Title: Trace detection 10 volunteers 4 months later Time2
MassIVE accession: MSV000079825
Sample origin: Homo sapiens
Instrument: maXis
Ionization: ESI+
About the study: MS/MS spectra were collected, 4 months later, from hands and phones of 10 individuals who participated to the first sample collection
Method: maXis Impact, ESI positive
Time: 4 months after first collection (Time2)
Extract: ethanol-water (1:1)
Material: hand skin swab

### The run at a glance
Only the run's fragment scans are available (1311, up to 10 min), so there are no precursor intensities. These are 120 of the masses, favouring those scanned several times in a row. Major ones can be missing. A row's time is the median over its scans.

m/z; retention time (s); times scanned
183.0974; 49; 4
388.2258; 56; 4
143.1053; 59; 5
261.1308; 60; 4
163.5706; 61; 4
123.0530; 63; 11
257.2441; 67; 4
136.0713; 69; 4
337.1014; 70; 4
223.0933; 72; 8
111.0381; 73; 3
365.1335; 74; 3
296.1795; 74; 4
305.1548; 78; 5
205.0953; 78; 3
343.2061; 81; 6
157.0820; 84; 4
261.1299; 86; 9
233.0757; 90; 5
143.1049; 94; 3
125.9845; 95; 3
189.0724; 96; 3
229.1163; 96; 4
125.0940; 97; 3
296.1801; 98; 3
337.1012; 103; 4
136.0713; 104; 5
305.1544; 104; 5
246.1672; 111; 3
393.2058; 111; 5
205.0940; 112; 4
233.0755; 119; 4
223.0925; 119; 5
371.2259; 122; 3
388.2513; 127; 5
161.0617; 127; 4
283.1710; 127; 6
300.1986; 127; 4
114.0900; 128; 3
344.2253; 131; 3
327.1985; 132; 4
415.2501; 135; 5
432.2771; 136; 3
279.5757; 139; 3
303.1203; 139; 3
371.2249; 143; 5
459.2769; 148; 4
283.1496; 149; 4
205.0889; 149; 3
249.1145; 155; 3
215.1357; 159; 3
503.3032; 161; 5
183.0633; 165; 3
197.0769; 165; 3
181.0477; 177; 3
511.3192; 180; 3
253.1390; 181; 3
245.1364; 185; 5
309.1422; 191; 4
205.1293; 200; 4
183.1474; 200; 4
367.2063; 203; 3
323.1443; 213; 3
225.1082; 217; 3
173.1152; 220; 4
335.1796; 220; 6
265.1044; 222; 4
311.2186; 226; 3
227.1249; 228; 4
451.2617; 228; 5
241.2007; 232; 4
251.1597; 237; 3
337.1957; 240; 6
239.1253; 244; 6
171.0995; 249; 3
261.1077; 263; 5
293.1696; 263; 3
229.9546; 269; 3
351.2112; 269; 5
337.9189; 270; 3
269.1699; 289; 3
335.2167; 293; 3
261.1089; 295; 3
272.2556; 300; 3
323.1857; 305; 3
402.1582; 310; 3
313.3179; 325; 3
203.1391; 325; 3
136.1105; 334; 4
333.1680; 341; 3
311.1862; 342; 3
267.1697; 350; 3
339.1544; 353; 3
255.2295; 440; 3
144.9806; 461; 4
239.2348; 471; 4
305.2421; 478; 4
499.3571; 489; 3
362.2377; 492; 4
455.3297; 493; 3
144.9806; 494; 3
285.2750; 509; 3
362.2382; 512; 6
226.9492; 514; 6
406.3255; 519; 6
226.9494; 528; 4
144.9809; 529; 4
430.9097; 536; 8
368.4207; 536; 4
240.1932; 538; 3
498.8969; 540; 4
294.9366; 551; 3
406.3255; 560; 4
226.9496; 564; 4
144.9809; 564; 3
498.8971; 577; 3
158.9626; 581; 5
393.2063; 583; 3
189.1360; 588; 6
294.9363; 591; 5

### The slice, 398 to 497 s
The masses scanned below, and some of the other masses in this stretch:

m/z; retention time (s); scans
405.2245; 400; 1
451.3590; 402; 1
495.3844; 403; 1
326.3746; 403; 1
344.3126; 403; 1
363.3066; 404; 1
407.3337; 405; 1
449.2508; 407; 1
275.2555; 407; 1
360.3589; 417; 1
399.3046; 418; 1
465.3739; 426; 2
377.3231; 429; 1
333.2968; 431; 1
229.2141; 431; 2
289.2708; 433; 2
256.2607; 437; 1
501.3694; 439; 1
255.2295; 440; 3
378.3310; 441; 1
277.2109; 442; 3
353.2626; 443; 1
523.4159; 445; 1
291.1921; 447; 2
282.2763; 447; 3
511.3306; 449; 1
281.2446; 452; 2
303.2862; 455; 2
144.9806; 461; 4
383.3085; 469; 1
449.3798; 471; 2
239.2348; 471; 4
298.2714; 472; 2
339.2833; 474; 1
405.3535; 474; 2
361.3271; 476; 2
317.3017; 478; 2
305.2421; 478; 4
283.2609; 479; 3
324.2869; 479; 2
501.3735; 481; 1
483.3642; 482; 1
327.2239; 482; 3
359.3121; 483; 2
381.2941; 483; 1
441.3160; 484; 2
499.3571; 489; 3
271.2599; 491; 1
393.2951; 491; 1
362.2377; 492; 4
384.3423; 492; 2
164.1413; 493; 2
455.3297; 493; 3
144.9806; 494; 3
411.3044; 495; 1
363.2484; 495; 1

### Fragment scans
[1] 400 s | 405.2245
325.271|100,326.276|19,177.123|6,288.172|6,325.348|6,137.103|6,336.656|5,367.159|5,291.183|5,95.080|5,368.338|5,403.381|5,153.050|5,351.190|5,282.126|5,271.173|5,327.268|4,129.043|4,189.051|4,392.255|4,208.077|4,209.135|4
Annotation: Ion C18H38NaO6S+, likely [M+Na]+ of C18H38O6S; structure open. This ion alone may not settle the call. Confidence 0.77.
Peak formulas, by exact mass:
- m/z 325.271 C18H38NaO3+ (loss of SO3)

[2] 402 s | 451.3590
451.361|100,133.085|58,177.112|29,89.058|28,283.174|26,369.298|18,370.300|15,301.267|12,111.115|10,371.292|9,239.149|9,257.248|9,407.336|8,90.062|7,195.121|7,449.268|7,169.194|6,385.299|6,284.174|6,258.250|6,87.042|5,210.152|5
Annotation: Ion formula probably C24H51O7+. Confidence 0.58.
Peak formulas, by exact mass:
- m/z 451.361 C24H51O7+ (precursor)
- m/z 407.336 C22H47O6+ (loss of C2H4O)
- m/z 385.299 C22H41O5+
- m/z 369.298 C22H41O4+
- m/z 283.174 C12H27O7+ (loss of C12H24)
- m/z 257.248 C16H33O2+ (loss of C8H18O5)
- m/z 239.149 C10H23O6+
- m/z 195.121 C8H19O5+
- m/z 169.194 C12H25+
- m/z 111.115 C8H15+
Candidates for C24H50O7 [M+H]+, with the chance of each:
- 38% Hexaethylene glycol monododecyl ether, CCCCCCCCCCCCOCCOCCOCCOCCOCCOCCO
- 3% CCCCCCCCCCCCC(O)COCCOCCOCCOCCOCCO
- 59% other

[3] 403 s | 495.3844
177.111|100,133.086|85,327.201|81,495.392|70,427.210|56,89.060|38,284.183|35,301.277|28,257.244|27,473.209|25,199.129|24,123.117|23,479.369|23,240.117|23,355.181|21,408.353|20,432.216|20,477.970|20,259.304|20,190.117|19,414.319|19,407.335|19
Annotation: Ion formula probably C26H55O8+.

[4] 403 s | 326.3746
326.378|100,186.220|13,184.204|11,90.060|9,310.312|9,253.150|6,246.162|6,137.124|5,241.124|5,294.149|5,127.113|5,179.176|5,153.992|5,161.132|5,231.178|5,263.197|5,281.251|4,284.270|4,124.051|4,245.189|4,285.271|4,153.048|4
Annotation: Ion formula probably C22H48N+. This scan alone may not settle the call.

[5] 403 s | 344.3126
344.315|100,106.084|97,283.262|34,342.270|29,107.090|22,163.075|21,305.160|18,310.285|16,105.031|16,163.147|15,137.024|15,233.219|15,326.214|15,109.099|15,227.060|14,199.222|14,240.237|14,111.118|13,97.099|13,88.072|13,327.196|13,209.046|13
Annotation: Ion formula probably C20H42NO3+. This scan alone may not settle the call.

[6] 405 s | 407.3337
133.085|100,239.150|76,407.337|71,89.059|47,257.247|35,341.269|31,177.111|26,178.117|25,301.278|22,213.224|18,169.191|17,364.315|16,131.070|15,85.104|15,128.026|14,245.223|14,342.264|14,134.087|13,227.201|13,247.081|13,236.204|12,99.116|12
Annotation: Tentatively Laureth-5, CCCCCCCCCCCCOCCOCCOCCOCCOCCO or a related isomer (C22H46O6, [M+H]+). Confidence 0.62.
Peak formulas, by exact mass:
- m/z 407.337 C22H47O6+ (precursor)
- m/z 341.269 C20H37O4+
- m/z 257.247 C16H33O2+ (loss of C6H14O4)
- m/z 239.150 C10H23O6+ (loss of C12H24)
- m/z 131.070 C6H11O3+
- m/z 99.116 C7H15+
Candidates for C22H46O6 [M+H]+, with the chance of each:
- 43% Laureth-5, CCCCCCCCCCCCOCCOCCOCCOCCOCCO
- 5% CCCCCCC(C)CCCCOCCOCCOCCOCCOCCO
- 4% CCCCCCCC(C)CCCOCCOCCOCCOCCOCCO
- 4% CCCCCCCCC(C)CCOCCOCCOCCOCCOCCO
- 4% CCCCCCCCCC(C)COCCOCCOCCOCCOCCO
- 40% other

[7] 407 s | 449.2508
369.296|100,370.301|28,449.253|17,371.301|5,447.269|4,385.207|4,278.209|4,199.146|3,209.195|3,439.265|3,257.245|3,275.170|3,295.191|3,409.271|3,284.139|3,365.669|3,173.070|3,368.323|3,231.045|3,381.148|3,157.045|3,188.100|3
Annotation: Likely 2-[2-(2-tetradecoxyethoxy)ethoxy]ethyl hydrogen sulfate, CCCCCCCCCCCCCCOCCOCCOCCOS(=O)(=O)O or a close isomer (C20H42O7S, [M+Na]+). Confidence 0.74.
Peak formulas, by exact mass:
- m/z 449.253 C20H42NaO7S+ (precursor)
- m/z 369.296 C20H42NaO4+ (loss of SO3)

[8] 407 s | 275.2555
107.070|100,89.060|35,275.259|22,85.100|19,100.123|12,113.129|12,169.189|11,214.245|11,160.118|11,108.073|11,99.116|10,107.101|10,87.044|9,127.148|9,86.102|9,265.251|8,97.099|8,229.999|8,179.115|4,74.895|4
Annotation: Ion formula probably C16H35O3+. Confidence 0.60.
Peak formulas, by exact mass:
- m/z 275.259 C16H35O3+ (precursor)
- m/z 127.148 C9H19+ (loss of C7H16O3)
- m/z 107.070 C4H11O3+ (loss of C12H24)
- m/z 99.116 C7H15+ (loss of C9H20O3)
- m/z 97.099 C7H13+
- m/z 87.044 C4H7O2+
- m/z 85.100 C6H13+ (loss of C10H22O3)
Candidates for C16H34O3 [M+H]+, with the chance of each:
- 36% 2-(2-dodecoxyethoxy)ethanol, CCCCCCCCCCCCOCCOCCO
- 64% other

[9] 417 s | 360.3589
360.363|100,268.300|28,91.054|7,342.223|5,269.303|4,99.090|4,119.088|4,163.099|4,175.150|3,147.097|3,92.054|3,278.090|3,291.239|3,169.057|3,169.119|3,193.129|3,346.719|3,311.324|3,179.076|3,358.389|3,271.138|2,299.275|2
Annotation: Tentatively Cetalkonium, CCCCCCCCCCCCCCCC[N+](C)(C)Cc1ccccc1 or a related isomer (C25H46N, [M]+).

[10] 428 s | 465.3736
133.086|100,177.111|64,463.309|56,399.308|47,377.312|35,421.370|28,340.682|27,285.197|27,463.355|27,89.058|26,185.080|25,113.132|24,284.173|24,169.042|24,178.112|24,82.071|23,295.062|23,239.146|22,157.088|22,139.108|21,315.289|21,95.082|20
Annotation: Composition C25H53O7+; not identified further. This scan alone may not settle the call. Some main peaks are unassigned, so the spectrum may be mixed.

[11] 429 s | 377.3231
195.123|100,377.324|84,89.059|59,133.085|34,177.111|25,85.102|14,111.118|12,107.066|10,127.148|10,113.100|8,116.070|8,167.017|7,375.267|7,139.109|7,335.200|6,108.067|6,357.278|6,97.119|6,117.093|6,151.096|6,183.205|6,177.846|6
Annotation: Ion formula probably C21H45O5+. This scan alone may not settle the call. Confidence 0.74.
Peak formulas, by exact mass:
- m/z 377.324 C21H45O5+ (precursor)
- m/z 195.123 C8H19O5+ (loss of C13H26)
- m/z 151.096 C6H15O4+
- m/z 127.148 C9H19+
- m/z 117.093 C6H13O2+
- m/z 111.118 C8H15+
- m/z 85.102 C6H13+
Candidates for C21H44O5 [M+H]+, with the chance of each:
- 23% 2-[2-[2-(2-tridecoxyethoxy)ethoxy]ethoxy]ethanol, CCCCCCCCCCCCCOCCOCCOCCOCCO
- 4% 1-[2-[2-[2-(2-pentoxyethoxy)ethoxy]ethoxy]ethoxy]octane, CCCCCCCCOCCOCCOCCOCCOCCCCC
- 4% 1-[2-[2-[2-(2-hexoxyethoxy)ethoxy]ethoxy]ethoxy]heptane, CCCCCCCOCCOCCOCCOCCOCCCCCC
- 4% 2-[2-[2-(2-tridecan-5-yloxyethoxy)ethoxy]ethoxy]ethanol, CCCCCCCCC(CCCC)OCCOCCOCCOCCO
- 3% 2-[2-[2-(2-tridecan-7-yloxyethoxy)ethoxy]ethoxy]ethanol, CCCCCCC(CCCCCC)OCCOCCOCCOCCO
- 62% other

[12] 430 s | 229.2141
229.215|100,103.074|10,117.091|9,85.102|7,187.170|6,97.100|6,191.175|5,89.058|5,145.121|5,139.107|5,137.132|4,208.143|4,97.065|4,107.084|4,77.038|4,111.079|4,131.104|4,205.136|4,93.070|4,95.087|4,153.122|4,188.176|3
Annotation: Ion formula probably C14H29O2+.

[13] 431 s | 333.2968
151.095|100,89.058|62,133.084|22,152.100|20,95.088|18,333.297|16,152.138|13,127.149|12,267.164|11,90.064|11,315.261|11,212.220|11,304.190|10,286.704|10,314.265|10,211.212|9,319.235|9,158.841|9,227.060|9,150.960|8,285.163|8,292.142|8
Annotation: Ion formula probably C19H41O4+. Confidence 0.60.
Peak formulas, by exact mass:
- m/z 333.297 C19H41O4+ (precursor)
- m/z 151.095 C6H15O4+ (loss of C13H26)
- m/z 127.149 C9H19+
Candidates for C19H40O4 [M+H]+, with the chance of each:
- 41% 2-[2-(2-tridecoxyethoxy)ethoxy]ethanol, CCCCCCCCCCCCCOCCOCCOCCO
- 59% other

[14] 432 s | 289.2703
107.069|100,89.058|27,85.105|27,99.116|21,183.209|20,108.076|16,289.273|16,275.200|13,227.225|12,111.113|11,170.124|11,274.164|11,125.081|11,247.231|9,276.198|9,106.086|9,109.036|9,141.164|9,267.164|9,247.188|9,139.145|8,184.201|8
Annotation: Ion C17H37O3+, likely [M+H]+ of C17H36O3; structure open. This scan alone may not settle the call. Confidence 0.77.
Peak formulas, by exact mass:
- m/z 289.273 C17H37O3+ (precursor)
- m/z 183.209 C13H27+ (loss of C4H10O3)
- m/z 141.164 C10H21+ (loss of C7H16O3)
- m/z 107.069 C4H11O3+ (loss of C13H26)
- m/z 99.116 C7H15+ (loss of C10H22O3)

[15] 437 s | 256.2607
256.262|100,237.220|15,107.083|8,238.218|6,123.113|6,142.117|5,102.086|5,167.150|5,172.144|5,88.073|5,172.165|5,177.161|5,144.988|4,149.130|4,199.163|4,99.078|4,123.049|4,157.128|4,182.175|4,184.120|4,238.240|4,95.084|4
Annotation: Ion formula probably C16H34NO+. This scan alone may not settle the call.

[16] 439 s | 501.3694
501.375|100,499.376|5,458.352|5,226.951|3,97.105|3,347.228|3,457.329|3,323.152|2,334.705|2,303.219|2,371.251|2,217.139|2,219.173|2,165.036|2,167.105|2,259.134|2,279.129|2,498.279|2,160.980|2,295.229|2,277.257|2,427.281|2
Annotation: Ion formula probably C26H54NaO7+. This ion alone may not settle the call.

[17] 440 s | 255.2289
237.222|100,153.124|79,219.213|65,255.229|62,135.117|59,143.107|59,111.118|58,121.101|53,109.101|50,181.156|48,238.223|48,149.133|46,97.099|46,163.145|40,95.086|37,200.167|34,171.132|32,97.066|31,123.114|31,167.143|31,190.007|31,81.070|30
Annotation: A weak lead: FA 16:1, C16H30O2, [M+H]+. This scan alone may not settle the call. Confidence 0.69.
Peak formulas, by exact mass:
- m/z 255.229 C16H31O2+ (precursor)
- m/z 237.222 C16H29O+ (loss of H2O)
- m/z 219.213 C16H27+ (loss of 2 H2O)
- m/z 181.156 C12H21O+ (loss of C4H10O)
- m/z 167.143 C11H19O+ (loss of C5H12O)
- m/z 143.107 C8H15O2+ (loss of C8H16)
- m/z 135.117 C10H15+
- m/z 121.101 C9H13+
- m/z 111.118 C8H15+ (loss of C8H16O2)
- m/z 109.101 C8H13+ (loss of C8H18O2)
- m/z 97.099 C7H13+ (loss of C9H18O2)
- m/z 97.066 C6H9O+ (loss of C10H22O)
- m/z 95.086 C7H11+ (loss of C9H20O2)
- m/z 81.070 C6H9+ (loss of C10H22O2)

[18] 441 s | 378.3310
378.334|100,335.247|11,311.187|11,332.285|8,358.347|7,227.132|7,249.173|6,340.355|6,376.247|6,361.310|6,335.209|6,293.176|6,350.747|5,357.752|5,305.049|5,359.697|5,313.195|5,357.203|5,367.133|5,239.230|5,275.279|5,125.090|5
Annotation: Ion formula probably C22H45NNaO2+. This ion alone may not settle the call.

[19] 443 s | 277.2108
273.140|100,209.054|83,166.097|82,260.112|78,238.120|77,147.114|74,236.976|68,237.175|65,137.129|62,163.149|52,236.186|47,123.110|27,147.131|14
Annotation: Elutes with scan 17, and together they fit one molecule, C16H30O2, as [M+H]+ there and [M+Na]+ here. That would make the ion C16H30NaO2+.

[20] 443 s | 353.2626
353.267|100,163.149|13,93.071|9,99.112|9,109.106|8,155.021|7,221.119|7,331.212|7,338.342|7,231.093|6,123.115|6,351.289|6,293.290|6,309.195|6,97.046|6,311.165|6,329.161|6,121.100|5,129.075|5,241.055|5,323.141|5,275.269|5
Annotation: Ion formula probably C19H38NaO4+. This ion alone may not settle the call.

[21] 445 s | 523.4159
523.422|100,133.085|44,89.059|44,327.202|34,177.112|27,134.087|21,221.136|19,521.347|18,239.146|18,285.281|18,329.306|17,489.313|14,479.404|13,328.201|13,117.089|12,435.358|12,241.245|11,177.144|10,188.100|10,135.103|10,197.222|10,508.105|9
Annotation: Ion formula probably C28H59O8+.

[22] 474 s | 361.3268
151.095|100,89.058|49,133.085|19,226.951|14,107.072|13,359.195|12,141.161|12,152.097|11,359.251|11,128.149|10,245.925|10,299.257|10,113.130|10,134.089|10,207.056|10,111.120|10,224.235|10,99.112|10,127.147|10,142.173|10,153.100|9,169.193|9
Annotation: Tentatively 2-[2-(2-pentadecoxyethoxy)ethoxy]ethanol, CCCCCCCCCCCCCCCOCCOCCOCCO or a related isomer (C21H44O4, [M+H]+). Confidence 0.59. Likely class: Organooxygen compounds. This scan alone may not settle the call.
Peak formulas, by exact mass:
- m/z 299.257 C18H35O3+
- m/z 169.193 C12H25+ (loss of C9H20O4)
- m/z 151.095 C6H15O4+
- m/z 127.147 C9H19+
- m/z 107.072 C4H11O3+

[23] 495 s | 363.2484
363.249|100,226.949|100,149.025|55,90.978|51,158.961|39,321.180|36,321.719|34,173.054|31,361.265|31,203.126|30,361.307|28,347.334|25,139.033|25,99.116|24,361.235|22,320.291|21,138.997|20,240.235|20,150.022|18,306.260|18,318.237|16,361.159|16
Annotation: Ion formula probably C22H35O4+. This scan alone may not settle the call.

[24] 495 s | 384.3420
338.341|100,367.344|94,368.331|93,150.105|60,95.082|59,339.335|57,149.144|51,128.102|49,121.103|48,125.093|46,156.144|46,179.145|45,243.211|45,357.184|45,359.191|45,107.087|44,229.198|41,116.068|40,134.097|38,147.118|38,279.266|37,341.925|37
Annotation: Ion formula probably C23H46NO3+. This scan alone may not settle the call.

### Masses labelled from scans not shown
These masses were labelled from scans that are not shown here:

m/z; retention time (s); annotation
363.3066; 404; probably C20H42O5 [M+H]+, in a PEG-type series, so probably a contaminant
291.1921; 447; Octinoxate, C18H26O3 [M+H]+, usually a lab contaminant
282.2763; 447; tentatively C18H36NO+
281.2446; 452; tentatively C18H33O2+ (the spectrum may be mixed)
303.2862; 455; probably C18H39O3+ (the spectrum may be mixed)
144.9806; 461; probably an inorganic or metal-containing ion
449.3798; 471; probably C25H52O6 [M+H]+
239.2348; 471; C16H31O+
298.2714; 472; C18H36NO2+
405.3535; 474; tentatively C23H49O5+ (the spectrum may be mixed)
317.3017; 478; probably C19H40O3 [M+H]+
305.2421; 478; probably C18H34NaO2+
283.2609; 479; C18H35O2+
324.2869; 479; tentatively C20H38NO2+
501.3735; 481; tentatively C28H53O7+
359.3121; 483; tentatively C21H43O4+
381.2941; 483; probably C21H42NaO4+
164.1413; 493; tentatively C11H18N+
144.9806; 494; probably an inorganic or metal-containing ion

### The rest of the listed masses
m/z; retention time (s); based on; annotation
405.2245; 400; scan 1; probably C18H38O6S [M+Na]+
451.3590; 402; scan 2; tentatively C24H51O7+, in a PEG-type series, so probably a contaminant
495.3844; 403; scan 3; tentatively C26H55O8+, in a PEG-type series, so probably a contaminant
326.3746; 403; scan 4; tentatively C22H48N+
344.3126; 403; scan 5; tentatively C20H42NO3+
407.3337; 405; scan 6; tentatively Laureth-5 or an isomer, C22H46O6 [M+H]+, usually a lab contaminant
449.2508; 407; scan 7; likely 2-[2-(2-tetradecoxyethoxy)ethoxy]ethyl hydrogen sulfate or an isomer, C20H42O7S [M+Na]+, usually a lab contaminant
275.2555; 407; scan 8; tentatively C16H35O3+, in a PEG-type series, so probably a contaminant
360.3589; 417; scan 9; tentatively Cetalkonium or an isomer, C25H46N [M]+, usually a lab contaminant
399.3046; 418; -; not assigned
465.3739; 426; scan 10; probably C25H53O7+ (the spectrum may be mixed)
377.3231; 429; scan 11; tentatively C21H45O5+
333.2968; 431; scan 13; tentatively C19H41O4+
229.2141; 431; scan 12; tentatively C14H29O2+
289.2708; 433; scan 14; probably C17H36O3 [M+H]+
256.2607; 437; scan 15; tentatively C16H34NO+
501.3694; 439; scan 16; tentatively C26H54NaO7+
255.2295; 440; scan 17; tentatively FA 16:1, C16H30O2 [M+H]+
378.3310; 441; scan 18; tentatively C22H45NNaO2+
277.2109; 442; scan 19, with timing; probably [M+Na]+ of the molecule that gives 255.2295 (tentatively FA 16:1)
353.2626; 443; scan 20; tentatively C19H38NaO4+
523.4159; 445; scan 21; tentatively C28H59O8+
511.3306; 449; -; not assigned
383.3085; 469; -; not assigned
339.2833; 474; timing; probably [M+Na]+ of the molecule that gives 317.3017 (C19H40O3)
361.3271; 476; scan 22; tentatively 2-[2-(2-pentadecoxyethoxy)ethoxy]ethanol or an isomer, C21H44O4 [M+H]+, usually a lab contaminant
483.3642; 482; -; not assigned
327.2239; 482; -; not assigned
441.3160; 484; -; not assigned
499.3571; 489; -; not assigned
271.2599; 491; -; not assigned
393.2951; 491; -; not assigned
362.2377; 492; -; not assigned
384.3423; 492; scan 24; tentatively C23H46NO3+
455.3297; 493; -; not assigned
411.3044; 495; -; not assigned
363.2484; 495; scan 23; tentatively C22H35O4+

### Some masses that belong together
- At 440 s, 2 masses probably come from one molecule, tentatively FA 16:1 (C16H30O2): 255.2295 [M+H]+ and 277.2109 [M+Na]+.
- At 478 s, 2 masses probably come from one molecule, C19H40O3: 317.3017 [M+H]+ and 339.2833 [M+Na]+.